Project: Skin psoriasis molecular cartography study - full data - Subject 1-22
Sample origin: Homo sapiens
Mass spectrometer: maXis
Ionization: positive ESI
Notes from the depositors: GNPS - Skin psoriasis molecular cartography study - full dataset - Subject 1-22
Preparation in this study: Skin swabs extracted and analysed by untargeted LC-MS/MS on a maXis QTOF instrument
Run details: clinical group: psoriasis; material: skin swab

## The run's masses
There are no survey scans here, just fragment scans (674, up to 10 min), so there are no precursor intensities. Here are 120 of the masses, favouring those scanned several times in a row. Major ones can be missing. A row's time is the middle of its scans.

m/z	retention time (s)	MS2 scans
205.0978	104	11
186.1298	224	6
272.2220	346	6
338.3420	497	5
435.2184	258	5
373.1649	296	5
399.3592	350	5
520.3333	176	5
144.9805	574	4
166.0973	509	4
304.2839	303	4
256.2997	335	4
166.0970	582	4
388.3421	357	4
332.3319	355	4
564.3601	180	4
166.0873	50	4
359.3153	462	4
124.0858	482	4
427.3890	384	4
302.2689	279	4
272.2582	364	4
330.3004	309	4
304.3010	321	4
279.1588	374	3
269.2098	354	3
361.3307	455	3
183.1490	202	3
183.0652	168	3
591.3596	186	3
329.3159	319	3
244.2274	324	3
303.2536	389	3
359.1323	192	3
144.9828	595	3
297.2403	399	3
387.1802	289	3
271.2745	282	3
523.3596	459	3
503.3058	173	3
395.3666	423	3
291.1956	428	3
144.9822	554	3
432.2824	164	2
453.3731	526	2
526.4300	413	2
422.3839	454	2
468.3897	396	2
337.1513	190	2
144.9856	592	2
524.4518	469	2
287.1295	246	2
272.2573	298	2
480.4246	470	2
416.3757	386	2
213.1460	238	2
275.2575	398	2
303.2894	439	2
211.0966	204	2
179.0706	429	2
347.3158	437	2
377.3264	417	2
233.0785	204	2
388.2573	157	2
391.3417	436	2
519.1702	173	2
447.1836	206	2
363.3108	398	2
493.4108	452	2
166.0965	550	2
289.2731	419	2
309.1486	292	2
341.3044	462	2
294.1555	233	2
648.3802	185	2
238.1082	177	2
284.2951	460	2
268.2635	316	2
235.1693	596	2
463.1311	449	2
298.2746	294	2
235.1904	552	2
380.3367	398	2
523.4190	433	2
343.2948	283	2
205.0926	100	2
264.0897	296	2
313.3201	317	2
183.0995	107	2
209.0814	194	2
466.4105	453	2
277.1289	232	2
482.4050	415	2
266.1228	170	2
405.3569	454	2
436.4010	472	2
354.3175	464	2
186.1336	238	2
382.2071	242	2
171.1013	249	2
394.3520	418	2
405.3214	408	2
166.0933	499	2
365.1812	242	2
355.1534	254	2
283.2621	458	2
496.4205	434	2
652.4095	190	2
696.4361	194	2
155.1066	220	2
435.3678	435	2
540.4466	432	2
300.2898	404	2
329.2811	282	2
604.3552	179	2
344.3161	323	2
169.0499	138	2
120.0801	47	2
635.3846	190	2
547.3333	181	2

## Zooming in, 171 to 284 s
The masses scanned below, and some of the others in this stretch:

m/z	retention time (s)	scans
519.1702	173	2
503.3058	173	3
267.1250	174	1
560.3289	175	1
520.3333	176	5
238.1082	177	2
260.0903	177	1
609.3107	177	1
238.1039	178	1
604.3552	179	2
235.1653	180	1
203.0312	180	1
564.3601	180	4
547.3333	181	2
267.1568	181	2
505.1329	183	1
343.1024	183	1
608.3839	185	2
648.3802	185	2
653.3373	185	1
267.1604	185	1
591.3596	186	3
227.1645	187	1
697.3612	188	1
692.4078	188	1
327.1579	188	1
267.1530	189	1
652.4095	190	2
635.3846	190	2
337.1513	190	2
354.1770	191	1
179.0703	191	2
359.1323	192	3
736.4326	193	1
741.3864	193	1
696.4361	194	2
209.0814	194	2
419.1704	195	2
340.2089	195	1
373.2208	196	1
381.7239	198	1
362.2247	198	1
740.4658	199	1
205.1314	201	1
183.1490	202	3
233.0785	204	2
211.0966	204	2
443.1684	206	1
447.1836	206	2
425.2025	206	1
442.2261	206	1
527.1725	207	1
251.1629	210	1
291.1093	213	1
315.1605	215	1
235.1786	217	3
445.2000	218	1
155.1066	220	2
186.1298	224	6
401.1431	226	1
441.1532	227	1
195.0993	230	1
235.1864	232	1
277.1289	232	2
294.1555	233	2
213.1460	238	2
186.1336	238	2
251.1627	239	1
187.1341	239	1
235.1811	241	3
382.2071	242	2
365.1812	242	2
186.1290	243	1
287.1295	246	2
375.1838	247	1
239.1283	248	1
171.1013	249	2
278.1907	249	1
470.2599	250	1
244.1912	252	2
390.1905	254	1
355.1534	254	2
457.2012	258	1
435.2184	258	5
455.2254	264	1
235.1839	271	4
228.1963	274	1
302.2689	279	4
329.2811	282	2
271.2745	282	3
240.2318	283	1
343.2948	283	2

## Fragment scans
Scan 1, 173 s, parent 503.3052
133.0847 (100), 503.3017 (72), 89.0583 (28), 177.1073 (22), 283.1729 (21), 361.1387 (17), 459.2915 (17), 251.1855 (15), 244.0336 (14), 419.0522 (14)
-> [M+H]+ of C22H46O12, probably undecaethylene glycol, OCCOCCOCCOCCOCCOCCOCCOCCOCCOCCOCCO.

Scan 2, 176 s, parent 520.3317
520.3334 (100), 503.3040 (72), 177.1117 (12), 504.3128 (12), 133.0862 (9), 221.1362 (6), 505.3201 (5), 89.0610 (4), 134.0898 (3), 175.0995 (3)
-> Appears at about the same time as scan 1, and together they fit one molecule, C22H46O12, as [M+H]+ there and [M+NH4]+ here. [M+NH4]+ of C22H46O12; best candidate, uncertain: undecaethylene glycol, OCCOCCOCCOCCOCCOCCOCCOCCOCCOCCOCCO. Class: Organooxygen compounds. A better scan would help confirm this.
Possible structures for C22H46O12 [M+NH4]+ (probability): 0.69 undecaethylene glycol, OCCOCCOCCOCCOCCOCCOCCOCCOCCOCCOCCO | 0.31 not listed
Annotated peaks: 133.0862 C6H13O3+ | 177.1117 C8H17O4+ | 503.3040 C22H47O12+ (loss of NH3) | 520.3334 precursor

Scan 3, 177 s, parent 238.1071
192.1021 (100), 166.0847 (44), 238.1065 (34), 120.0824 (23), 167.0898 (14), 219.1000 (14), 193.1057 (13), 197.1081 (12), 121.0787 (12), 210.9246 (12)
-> Composition C12H16NO4+; not identified further. A better scan would help confirm this.

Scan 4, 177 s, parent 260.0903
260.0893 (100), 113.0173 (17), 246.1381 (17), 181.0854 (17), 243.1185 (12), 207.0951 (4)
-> Composition C12H15NNaO4+; not identified further. Another ion of the same compound would help confirm this.

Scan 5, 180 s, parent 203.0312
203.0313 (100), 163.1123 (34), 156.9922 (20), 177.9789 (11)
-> Ion formula probably C9H8NaO4+. Another ion of the same compound would help confirm this.

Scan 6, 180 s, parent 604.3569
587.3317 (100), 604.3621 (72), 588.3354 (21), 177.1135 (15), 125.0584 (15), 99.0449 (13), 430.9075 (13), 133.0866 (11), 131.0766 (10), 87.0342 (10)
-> Precursor loses NH3 to 587.3317. Small ions: 99.0449 C5H7O2+. No confident formula. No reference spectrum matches.

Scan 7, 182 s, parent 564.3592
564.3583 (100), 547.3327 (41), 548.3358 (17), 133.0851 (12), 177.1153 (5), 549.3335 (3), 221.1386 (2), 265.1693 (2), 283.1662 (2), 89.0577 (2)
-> [M+NH4]+ of C24H50O13, probably dodecaethylene glycol, OCCOCCOCCOCCOCCOCCOCCOCCOCCOCCOCCOCCO. Class: Organooxygen compounds. A better scan would help confirm this.
Possible structures for C24H50O13 [M+NH4]+ (probability): 0.80 dodecaethylene glycol, OCCOCCOCCOCCOCCOCCOCCOCCOCCOCCOCCOCCO | 0.20 not listed
Annotated peaks: 133.0851 C6H13O3+ (*CCOCCOCCO) | 177.1153 C11H15NO+• | 221.1386 C10H21O5+ (*CCOCCOCCOCCOCCO) | 547.3327 C24H51O13+ (loss of NH3) | 564.3583 precursor

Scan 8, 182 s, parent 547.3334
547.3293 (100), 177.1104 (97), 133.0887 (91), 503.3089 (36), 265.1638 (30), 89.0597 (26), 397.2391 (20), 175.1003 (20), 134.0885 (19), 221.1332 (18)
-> Comes out with scan 7, and the two masses fit one molecule, C24H50O13, as [M+NH4]+ there and [M+H]+ here. So this ion is probably C24H51O13+.

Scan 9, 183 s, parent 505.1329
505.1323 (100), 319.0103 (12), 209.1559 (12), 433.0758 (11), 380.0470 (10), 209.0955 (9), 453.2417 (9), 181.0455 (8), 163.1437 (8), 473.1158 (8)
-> Ion formula probably C22H26NaO12+. A better scan would help confirm this.

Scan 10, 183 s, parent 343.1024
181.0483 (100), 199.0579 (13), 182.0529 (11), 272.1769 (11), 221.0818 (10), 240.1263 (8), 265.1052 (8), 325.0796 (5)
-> Composition C15H19O9+; not identified further. A better scan would help confirm this.
Possible structures for C15H20O10 [M+H-H2O]+ (probability): 0.27 COc1cc(C(=O)OCC2OC(O)C(O)C(O)C2O)cc(OC)c1O | 0.06 Benzoic acid + 1O, 2MeO, O-Hex, COc1cc(C(=O)OC2OC(CO)C(O)C(O)C2O)cc(OC)c1O | 0.67 not listed
Annotated peaks: 181.0483 C9H9O4+ (loss of C6H10O5) | 221.0818 C12H13O4+ (loss of C3H6O5) | 265.1052 C14H17O5+ (loss of CH2O4)

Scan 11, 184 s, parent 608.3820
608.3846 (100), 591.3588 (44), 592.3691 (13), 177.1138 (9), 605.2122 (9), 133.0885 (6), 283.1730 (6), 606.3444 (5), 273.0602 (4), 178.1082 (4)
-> Ion formula probably C26H58NO14+. A better scan would help confirm this.
Annotated peaks: 177.1138 C11H15NO+• | 178.1082 C7H16NO4+ | 273.0602 C11H13O8+ | 283.1730 C12H27O7+ | 591.3588 C26H55O14+ (loss of NH3) | 608.3846 precursor

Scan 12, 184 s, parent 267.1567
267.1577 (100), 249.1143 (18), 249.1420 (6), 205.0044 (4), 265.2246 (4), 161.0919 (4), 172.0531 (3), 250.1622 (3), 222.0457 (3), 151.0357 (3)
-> Ion formula probably C15H23O4+. A better scan would help confirm this.

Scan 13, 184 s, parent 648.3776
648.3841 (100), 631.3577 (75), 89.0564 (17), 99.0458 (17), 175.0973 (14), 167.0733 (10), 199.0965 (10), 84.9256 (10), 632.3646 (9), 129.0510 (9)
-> C28H58NO15+; most likely C28H54O15 as [M+NH4]+. No structure assigned. A better scan would help confirm this.
Possible structures for C28H54O15 [M+NH4]+ (probability): 0.07 OCCOCCOCCOCCOCCOCCOC1COC2C(OCCOCCOCCOCCOCCO)COC12 (in silico) | 0.04 O=C(O)CCCCC(=O)OCCOCCOCCOCCOCCOCCOCCOCCOCCOCCOCCO | 0.89 not listed
Annotated peaks: 167.0733 C12H9N+• | 175.0973 C8H15O4+ | 199.0965 C10H15O4+ | 631.3577 C28H55O15+ (loss of NH3) | 648.3841 precursor

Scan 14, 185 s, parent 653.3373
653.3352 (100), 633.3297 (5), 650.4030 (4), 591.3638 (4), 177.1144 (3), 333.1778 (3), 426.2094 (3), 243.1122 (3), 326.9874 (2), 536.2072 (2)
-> Elutes with scan 13, and the two masses fit one molecule, C28H54O15, as [M+NH4]+ there and [M+Na]+ here. That would make the ion C28H54NaO15+.

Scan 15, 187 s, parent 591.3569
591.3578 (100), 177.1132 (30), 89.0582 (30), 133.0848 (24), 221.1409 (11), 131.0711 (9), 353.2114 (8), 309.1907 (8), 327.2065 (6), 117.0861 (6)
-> Composition C26H55O14+; not identified further. A better scan would help confirm this.

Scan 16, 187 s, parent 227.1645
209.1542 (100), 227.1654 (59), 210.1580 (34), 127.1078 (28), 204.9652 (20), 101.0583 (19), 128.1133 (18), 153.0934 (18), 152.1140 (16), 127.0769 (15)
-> C13H23O3+; most likely C13H22O3 as [M+H]+. No structure assigned. Much of the strong signal is not assigned to this ion.

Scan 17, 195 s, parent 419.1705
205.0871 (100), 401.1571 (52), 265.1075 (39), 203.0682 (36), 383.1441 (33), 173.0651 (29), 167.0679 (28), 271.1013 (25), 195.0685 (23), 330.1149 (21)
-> [M+H]+ of C22H26O8; best candidate, uncertain: syringaresinol, COc1cc(C2OCC3C(c4cc(OC)c(O)c(OC)c4)OCC23)cc(OC)c1O.

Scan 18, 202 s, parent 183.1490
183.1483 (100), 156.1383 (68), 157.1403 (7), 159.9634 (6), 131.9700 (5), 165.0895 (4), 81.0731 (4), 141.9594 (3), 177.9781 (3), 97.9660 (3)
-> C10H19N2O+; most likely C10H18N2O as [M+H]+. No structure assigned. A better scan would help confirm this.
Annotated peaks: 156.1383 C9H18NO+ (loss of HCN) | 183.1483 precursor

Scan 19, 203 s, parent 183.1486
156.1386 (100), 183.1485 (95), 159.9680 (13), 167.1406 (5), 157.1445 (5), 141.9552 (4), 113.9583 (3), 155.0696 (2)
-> C10H19N2O+; most likely C10H18N2O as [M+H]+. No structure assigned. A better scan would help confirm this.
Annotated peaks: 156.1386 C9H18NO+ (loss of HCN) | 183.1485 precursor

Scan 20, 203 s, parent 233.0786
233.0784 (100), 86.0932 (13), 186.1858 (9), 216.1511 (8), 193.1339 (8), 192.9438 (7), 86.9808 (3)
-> Ion formula probably C11H14NaO4+. A better scan would help confirm this.

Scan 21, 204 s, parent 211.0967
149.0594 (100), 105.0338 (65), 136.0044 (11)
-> [M+H]+ of C11H14O4, probably 2-(2-Hydroxyethoxy)ethyl benzoate, O=C(OCCOCCO)c1ccccc1. Class: Benzene and substituted derivatives.
Possible structures for C11H14O4 [M+H]+ (probability): 0.70 2-(2-Hydroxyethoxy)ethyl benzoate, O=C(OCCOCCO)c1ccccc1 | 0.05 2-(methoxymethoxy)ethyl benzoate, COCOCCOC(=O)c1ccccc1 | 0.25 not listed
Annotated peaks: 105.0338 C7H5O+ benzoyl | 149.0594 C9H9O2+ (*CCOC(=O)c1ccccc1)

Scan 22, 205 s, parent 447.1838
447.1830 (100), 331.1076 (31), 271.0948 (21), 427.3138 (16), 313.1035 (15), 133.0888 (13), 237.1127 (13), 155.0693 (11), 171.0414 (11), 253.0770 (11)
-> Ion formula probably C20H31O11+. A better scan would help confirm this.

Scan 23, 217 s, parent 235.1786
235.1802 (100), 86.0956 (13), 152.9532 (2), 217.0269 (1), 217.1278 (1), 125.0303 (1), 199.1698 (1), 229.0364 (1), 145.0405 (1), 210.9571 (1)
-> C14H23N2O+; most likely C14H22N2O as [M+H]+. No structure assigned. A better scan would help confirm this.
Annotated peaks: 86.0956 C5H12N+ (loss of C9H11NO) | 235.1802 precursor

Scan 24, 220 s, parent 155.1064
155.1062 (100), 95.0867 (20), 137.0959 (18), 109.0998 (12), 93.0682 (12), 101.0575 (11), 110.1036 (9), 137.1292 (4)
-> C9H15O2+; most likely C9H14O2 as [M+H]+. No structure assigned.
Annotated peaks: 95.0867 C7H11+ (loss of C2H4O2) | 109.0998 C8H13+ (loss of CH2O2) | 137.0959 C9H13O+ (loss of H2O) | 155.1062 precursor

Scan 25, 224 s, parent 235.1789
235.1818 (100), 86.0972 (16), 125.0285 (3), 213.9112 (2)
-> Ion formula probably C14H23N2O+. A better scan would help confirm this.
Annotated peaks: 86.0972 C5H12N+ (loss of C9H11NO) | 235.1818 precursor

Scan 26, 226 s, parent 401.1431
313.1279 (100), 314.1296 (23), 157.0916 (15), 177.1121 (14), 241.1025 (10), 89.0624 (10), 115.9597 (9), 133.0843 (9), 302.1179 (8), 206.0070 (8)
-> Formula C20H21FN4O2S ([M+H]+), rings plus double bonds: 12. No structure assigned.
Annotated peaks: 313.1279 C19H20FNS+•

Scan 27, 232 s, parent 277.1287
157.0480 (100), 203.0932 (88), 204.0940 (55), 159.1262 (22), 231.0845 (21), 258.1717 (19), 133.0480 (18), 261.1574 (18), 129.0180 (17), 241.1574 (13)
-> Composition C12H21O7+; not identified further. A better scan would help confirm this.

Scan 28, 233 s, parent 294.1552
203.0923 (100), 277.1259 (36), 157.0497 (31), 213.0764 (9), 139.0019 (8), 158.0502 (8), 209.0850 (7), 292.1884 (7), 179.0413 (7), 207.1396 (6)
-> [M+NH4]+ of C12H20O7; a weak lead is Triethyl citrate, CCOC(=O)CC(O)(CC(=O)OCC)C(=O)OCC or something close to it.
Possible structures for C12H20O7 [M+NH4]+ (probability): 0.43 Triethyl citrate, CCOC(=O)CC(O)(CC(=O)OCC)C(=O)OCC | 0.12 CCOC(=O)C1OC(C)(OCC)OC1C(=O)OCC | 0.08 CCOC(=O)C(O)C1CCC(C(O)C(=O)OCC)O1 | 0.07 triethyl 1-hydroxypropane-1,2,3-tricarboxylate, CCOC(=O)CC(C(=O)OCC)C(O)C(=O)OCC | 0.05 diethyl 3-hydroxy-3-(2-methoxyacetyl)pentanedioate, CCOC(=O)CC(O)(CC(=O)OCC)C(=O)COC | 0.25 not listed
Annotated peaks: 157.0497 C7H9O4+ | 203.0923 C9H15O5+ (loss of C3H9NO2) | 213.0764 C10H13O5+ | 277.1259 C12H21O7+ (loss of NH3)

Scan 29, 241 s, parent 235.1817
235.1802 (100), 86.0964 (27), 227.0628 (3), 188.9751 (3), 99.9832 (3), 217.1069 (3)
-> C14H23N2O+; most likely C14H22N2O as [M+H]+. No structure assigned.
Annotated peaks: 86.0964 C5H12N+ (loss of C9H11NO) | 235.1802 precursor

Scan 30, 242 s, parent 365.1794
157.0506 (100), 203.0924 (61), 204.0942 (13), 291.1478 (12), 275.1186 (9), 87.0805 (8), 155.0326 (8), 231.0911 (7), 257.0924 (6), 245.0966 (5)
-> Composition C16H29O9+; not identified further. Another ion of the same compound would help confirm this.
Annotated peaks: 87.0805 C5H11O+ | 155.0326 C7H7O4+ | 157.0506 C7H9O4+ | 203.0924 C9H15O5+ (loss of C7H14O4)

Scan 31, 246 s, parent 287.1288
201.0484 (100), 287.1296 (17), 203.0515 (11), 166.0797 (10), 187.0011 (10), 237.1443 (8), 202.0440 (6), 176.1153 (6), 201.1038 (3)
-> Ion formula probably C17H20ClN2+. A better scan would help confirm this.

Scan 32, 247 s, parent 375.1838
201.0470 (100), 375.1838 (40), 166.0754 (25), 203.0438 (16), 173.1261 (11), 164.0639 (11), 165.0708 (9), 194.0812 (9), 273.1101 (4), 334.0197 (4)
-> C21H27ClN2O2, [M+H]+: Hydroxyzine or an isomer (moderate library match). C(c1ccccc1)(c1ccc(Cl)cc1)N1CCN(CCOCCO)CC1. Compound class: Benzenoids > Benzene and substituted derivatives.
Annotated peaks: 165.0708 C13H9+ | 201.0470 C13H10Cl+ (loss of C8H18N2O2) | 375.1838 precursor

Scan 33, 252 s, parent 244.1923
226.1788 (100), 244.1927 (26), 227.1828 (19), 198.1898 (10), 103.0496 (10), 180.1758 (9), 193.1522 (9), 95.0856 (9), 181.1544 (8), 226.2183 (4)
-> C13H26NO3+; most likely C13H25NO3 as [M+H]+. No structure assigned.
Possible structures for C13H25NO3 [M+H]+ (probability): 0.12 12-(methylamino)-12-oxododecanoic acid, CNC(=O)CCCCCCCCCCC(=O)O | 0.88 not listed
Annotated peaks: 95.0856 C7H11+ (loss of C6H15NO3) | 180.1758 C12H22N+ (loss of CH2O2 + H2O) | 226.1788 C13H24NO2+ (loss of H2O) | 244.1927 precursor

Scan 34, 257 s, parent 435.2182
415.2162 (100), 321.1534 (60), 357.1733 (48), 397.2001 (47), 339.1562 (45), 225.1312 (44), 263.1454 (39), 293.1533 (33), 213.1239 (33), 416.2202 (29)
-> Precursor loses C6H6 to 357.1733. No confident formula. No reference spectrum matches.

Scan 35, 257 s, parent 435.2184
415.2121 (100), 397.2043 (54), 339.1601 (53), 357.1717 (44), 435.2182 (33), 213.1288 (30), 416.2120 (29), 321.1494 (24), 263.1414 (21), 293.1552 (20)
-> [M+H]+ of C24H31FO6; best candidate, uncertain: Triamcinolone acetonide, CC1(C)OC2CC3C4CCC5=CC(=O)C=CC5(C)C4(F)C(O)CC3(C)C2(C(=O)CO)O1. Class: Steroids and steroid derivatives.
Possible structures for C24H31FO6 [M+H]+ (probability): 0.69 Triamcinolone acetonide, CC1(C)OC2CC3C4CCC5=CC(=O)C=CC5(C)C4(F)C(O)CC3(C)C2(C(=O)CO)O1 | 0.31 not listed
Annotated peaks: 293.1552 C17H22FO3+ (loss of C7H10O3) | 357.1717 C18H26FO6+ (loss of C6H6) | 397.2043 C21H30FO6+ (loss of C3H2) | 415.2121 C24H31O6+ (loss of HF) | 435.2182 precursor

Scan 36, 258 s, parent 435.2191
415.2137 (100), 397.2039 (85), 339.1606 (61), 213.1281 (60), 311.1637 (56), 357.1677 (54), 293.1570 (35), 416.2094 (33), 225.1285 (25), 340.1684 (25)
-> [M+H]+ of C24H31FO6; best candidate, uncertain: Triamcinolone acetonide, CC1(C)OC2CC3C4CCC5=CC(=O)C=CC5(C)C4(F)C(O)CC3(C)C2(C(=O)CO)O1. Class: Steroids and steroid derivatives.
Possible structures for C24H31FO6 [M+H]+ (probability): 0.69 Triamcinolone acetonide, CC1(C)OC2CC3C4CCC5=CC(=O)C=CC5(C)C4(F)C(O)CC3(C)C2(C(=O)CO)O1 | 0.31 not listed
Annotated peaks: 397.2039 C21H30FO6+ (loss of C3H2) | 415.2137 C24H31O6+ (loss of HF)

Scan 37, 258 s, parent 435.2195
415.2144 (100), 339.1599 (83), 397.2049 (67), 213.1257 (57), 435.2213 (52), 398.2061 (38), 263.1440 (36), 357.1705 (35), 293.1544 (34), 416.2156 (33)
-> Precursor loses HF to 415.2144, C6H6 to 357.1705. No confident formula. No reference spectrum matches.

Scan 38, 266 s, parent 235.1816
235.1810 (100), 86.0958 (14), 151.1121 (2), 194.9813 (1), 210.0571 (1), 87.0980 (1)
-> Ion formula probably C14H23N2O+.
Annotated peaks: 86.0958 C5H12N+ (loss of C9H11NO) | 151.1121 C10H15O+ (loss of C4H8N2) | 235.1810 precursor

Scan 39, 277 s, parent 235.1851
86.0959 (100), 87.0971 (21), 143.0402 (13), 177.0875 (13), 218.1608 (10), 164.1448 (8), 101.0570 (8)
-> Small ions: 86.0959 C5H12N+. Candidate ion formulas, none certain: C11H27N2OS+ 0.15. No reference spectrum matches.

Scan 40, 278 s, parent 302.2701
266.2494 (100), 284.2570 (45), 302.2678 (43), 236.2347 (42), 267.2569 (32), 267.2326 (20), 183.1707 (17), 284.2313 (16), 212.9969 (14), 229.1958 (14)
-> Composition C17H36NO3+; not identified further. A better scan would help confirm this.
Possible structures for C17H35NO3 [M+H]+ (probability): 0.12 2-dodecyl-5-(hydroxymethyl)pyrrolidine-3,4-diol, CCCCCCCCCCCCC1NC(CO)C(O)C1O | 0.07 2-(hydroxymethyl)-6-undecylpiperidine-3,4-diol, CCCCCCCCCCCC1CC(O)C(O)C(CO)N1 | 0.06 2-(1-hydroxytridecyl)pyrrolidine-3,4-diol, CCCCCCCCCCCCC(O)C1NCC(O)C1O | 0.75 not listed
Annotated peaks: 266.2494 C17H32NO+ (loss of 2 H2O) | 267.2326 C17H31O2+ (loss of H2O + NH3) | 284.2570 C17H34NO2+ (loss of H2O) | 302.2678 precursor

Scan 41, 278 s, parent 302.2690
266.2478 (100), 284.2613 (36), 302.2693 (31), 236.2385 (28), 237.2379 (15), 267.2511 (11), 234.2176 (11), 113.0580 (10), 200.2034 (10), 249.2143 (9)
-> Ion formula probably C17H36NO3+. A better scan would help confirm this.
Possible structures for C17H35NO3 [M+H]+ (probability): 0.12 2-dodecyl-5-(hydroxymethyl)pyrrolidine-3,4-diol, CCCCCCCCCCCCC1NC(CO)C(O)C1O | 0.08 2-(hydroxymethyl)-6-undecylpiperidine-3,4-diol, CCCCCCCCCCCC1CC(O)C(O)C(CO)N1 | 0.06 2-(1-hydroxytridecyl)pyrrolidine-3,4-diol, CCCCCCCCCCCCC(O)C1NCC(O)C1O | 0.04 2-dodecylpiperidine-3,4,5-triol, CCCCCCCCCCCCC1NCC(O)C(O)C1O | 0.70 not listed
Annotated peaks: 236.2385 C16H30N+ | 266.2478 C17H32NO+ (loss of 2 H2O) | 302.2693 precursor

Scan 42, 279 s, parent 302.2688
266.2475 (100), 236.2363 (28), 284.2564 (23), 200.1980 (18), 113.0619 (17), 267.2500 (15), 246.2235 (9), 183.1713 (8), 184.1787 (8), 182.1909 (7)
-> Composition C17H36NO3+; not identified further. A better scan would help confirm this.
Possible structures for C17H35NO3 [M+H]+ (probability): 0.08 2-(1-hydroxytridecyl)pyrrolidine-3,4-diol, CCCCCCCCCCCCC(O)C1NCC(O)C1O | 0.05 2-dodecyl-5-(hydroxymethyl)pyrrolidine-3,4-diol, CCCCCCCCCCCCC1NC(CO)C(O)C1O | 0.87 not listed
Annotated peaks: 182.1909 C12H24N+ (loss of C5H12O3) | 236.2363 C16H30N+ | 266.2475 C17H32NO+ (loss of 2 H2O) | 284.2564 C17H34NO2+ (loss of H2O)

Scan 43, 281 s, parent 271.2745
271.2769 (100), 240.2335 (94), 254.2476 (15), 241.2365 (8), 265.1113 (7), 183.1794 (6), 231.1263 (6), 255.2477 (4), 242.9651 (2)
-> Precursor loses NH3 to 254.2476, CH5N to 240.2335. Candidate ion formulas, none certain: C16H35N2O+ 0.89. The first would be C16H34N2O as [M+H]+. Under C16H35N2O+: peaks explained: 254.2476 C16H32NO+, 240.2335 C15H30NO+. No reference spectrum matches.

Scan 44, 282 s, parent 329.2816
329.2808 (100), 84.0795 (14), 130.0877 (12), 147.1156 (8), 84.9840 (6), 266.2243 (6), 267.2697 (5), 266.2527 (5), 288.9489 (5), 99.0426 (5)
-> Composition C18H37N2O3+; not identified further. A better scan would help confirm this.

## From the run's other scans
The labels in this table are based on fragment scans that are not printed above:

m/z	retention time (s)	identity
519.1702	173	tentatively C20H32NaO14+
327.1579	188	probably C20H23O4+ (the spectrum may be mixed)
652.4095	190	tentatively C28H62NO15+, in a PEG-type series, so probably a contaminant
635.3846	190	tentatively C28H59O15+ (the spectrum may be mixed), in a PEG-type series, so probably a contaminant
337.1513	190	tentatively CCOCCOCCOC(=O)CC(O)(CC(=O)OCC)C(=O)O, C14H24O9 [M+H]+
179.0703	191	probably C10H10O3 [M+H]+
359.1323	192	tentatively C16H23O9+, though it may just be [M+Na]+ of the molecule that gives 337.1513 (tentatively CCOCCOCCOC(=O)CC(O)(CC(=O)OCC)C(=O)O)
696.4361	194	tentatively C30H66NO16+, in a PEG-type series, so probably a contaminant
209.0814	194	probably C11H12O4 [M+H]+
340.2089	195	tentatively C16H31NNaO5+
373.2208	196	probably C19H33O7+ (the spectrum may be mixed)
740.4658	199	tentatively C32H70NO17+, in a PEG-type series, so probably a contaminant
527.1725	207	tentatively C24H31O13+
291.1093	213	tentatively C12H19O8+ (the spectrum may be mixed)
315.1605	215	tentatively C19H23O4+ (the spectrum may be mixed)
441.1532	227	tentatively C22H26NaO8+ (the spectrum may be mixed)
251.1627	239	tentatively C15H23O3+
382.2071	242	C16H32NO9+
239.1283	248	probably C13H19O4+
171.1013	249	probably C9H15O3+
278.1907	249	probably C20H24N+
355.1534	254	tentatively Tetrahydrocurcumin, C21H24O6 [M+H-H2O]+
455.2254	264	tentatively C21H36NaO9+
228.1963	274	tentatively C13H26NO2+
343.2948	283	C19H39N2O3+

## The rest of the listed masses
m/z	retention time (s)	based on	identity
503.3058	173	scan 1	likely undecaethylene glycol, C22H46O12 [M+H]+, usually a lab contaminant
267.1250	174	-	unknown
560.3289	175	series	likely an ethoxylated polymer, in a series with steps of C2H4O
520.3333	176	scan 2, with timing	probably [M+NH4]+ of the molecule that gives 503.3058 (likely undecaethylene glycol), usually a lab contaminant
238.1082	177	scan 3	probably C12H16NO4+
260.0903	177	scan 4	probably C12H15NNaO4+
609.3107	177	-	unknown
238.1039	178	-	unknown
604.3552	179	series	likely an ethoxylated polymer, in a series with steps of C2H4O
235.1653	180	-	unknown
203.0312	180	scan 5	tentatively C9H8NaO4+
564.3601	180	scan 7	likely dodecaethylene glycol, C24H50O13 [M+NH4]+, usually a lab contaminant
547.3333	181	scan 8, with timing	probably [M+H]+ of the molecule that gives 564.3601 (likely dodecaethylene glycol), usually a lab contaminant
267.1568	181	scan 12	tentatively C15H23O4+
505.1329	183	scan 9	tentatively C22H26NaO12+
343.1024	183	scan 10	probably C15H19O9+
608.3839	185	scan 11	tentatively C26H58NO14+, in a PEG-type series, so probably a contaminant
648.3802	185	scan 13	probably C28H54O15 [M+NH4]+, in a PEG-type series, so probably a contaminant
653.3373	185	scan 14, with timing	probably [M+Na]+ of the molecule that gives 648.3802 (C28H54O15), in a PEG-type series, so probably a contaminant
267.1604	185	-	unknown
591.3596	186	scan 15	probably C26H55O14+, in a PEG-type series, so probably a contaminant
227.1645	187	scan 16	probably C13H22O3 [M+H]+ (the spectrum may be mixed)
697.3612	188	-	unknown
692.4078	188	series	likely an ethoxylated polymer, in a series with steps of C2H4O
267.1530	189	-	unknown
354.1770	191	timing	probably [M+NH4]+ of the molecule that gives 337.1513 (tentatively CCOCCOCCOC(=O)CC(O)(CC(=O)OCC)C(=O)O)
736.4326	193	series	likely an ethoxylated polymer, in a series with steps of C2H4O
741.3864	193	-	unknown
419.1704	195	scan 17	tentatively syringaresinol, C22H26O8 [M+H]+
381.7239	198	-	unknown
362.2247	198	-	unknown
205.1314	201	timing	probably [M+Na]+ of the molecule that gives 183.1490 (C10H18N2O)
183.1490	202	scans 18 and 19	probably C10H18N2O [M+H]+
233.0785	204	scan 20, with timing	probably [M+Na]+ of the molecule that gives 211.0966 (likely 2-(2-Hydroxyethoxy)ethyl benzoate), usually a lab contaminant
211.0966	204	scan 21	likely 2-(2-Hydroxyethoxy)ethyl benzoate, C11H14O4 [M+H]+, usually a lab contaminant
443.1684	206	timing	probably [2M+Na]+ of the molecule that gives 211.0966 (likely 2-(2-Hydroxyethoxy)ethyl benzoate), usually a lab contaminant
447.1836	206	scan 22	tentatively C20H31O11+
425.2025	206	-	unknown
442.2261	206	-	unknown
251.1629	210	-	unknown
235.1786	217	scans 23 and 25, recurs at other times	probably C14H22N2O [M+H]+ (perhaps background, or a peak's tail)
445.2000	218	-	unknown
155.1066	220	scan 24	probably C9H14O2 [M+H]+
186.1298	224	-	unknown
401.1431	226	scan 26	probably C20H21FN4O2S [M+H]+
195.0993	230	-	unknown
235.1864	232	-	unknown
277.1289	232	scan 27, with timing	probably [M+H]+ of the molecule that gives 294.1555 (tentatively Triethyl citrate or an isomer), usually a lab contaminant
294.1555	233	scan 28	tentatively Triethyl citrate or an isomer, C12H20O7 [M+NH4]+, usually a lab contaminant
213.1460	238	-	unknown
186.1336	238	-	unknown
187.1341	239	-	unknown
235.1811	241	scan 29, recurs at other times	probably C14H22N2O [M+H]+ (perhaps background, or a peak's tail)
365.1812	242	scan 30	probably C16H29O9+
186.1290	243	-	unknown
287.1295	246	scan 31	tentatively C17H20ClN2+
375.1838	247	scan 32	tentatively Hydroxyzine or an isomer, C21H27ClN2O2 [M+H]+
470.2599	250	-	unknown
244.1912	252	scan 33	probably C13H25NO3 [M+H]+
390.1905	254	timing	probably [M+NH4]+ of the molecule that gives 355.1534 (tentatively Tetrahydrocurcumin)
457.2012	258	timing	probably [M+Na]+ of the molecule that gives 435.2184 (tentatively Triamcinolone acetonide)
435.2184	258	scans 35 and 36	tentatively Triamcinolone acetonide, C24H31FO6 [M+H]+
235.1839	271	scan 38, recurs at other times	tentatively C14H23N2O+ (perhaps background, or a peak's tail)
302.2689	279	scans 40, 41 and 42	probably C17H36NO3+
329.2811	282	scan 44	probably C18H37N2O3+
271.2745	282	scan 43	unknown
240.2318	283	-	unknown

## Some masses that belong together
- At 173 s, 2 masses probably come from one molecule, likely undecaethylene glycol (C22H46O12), usually a lab contaminant: 503.3058 [M+H]+ and 520.3333 [M+NH4]+.
- At 180 s, 2 masses probably come from one molecule, likely dodecaethylene glycol (C24H50O13), usually a lab contaminant: 564.3601 [M+NH4]+ and 547.3333 [M+H]+.
- At 185 s, 2 masses probably come from one molecule, C28H54O15, in a PEG-type series, so probably a contaminant: 648.3802 [M+NH4]+ and 653.3373 [M+Na]+.
- At 190 s, 2 masses probably come from one molecule, tentatively CCOCCOCCOC(=O)CC(O)(CC(=O)OCC)C(=O)O (C14H24O9): 337.1513 [M+H]+ and 354.1770 [M+NH4]+.
- At 202 s, 2 masses probably come from one molecule, C10H18N2O: 183.1490 [M+H]+ and 205.1314 [M+Na]+.
- At 204 s, 3 masses probably come from one molecule, likely 2-(2-Hydroxyethoxy)ethyl benzoate (C11H14O4), usually a lab contaminant: 211.0966 [M+H]+, 233.0785 [M+Na]+ and 443.1684 [2M+Na]+.
- At 233 s, 2 masses probably come from one molecule, tentatively Triethyl citrate or an isomer (C12H20O7), usually a lab contaminant: 294.1555 [M+NH4]+ and 277.1289 [M+H]+.
- At 254 s, 2 masses probably come from one molecule, tentatively Tetrahydrocurcumin (C21H24O6): 355.1534 [M+H-H2O]+ and 390.1905 [M+NH4]+.
- At 258 s, 2 masses probably come from one molecule, tentatively Triamcinolone acetonide (C24H31FO6): 435.2184 [M+H]+ and 457.2012 [M+Na]+.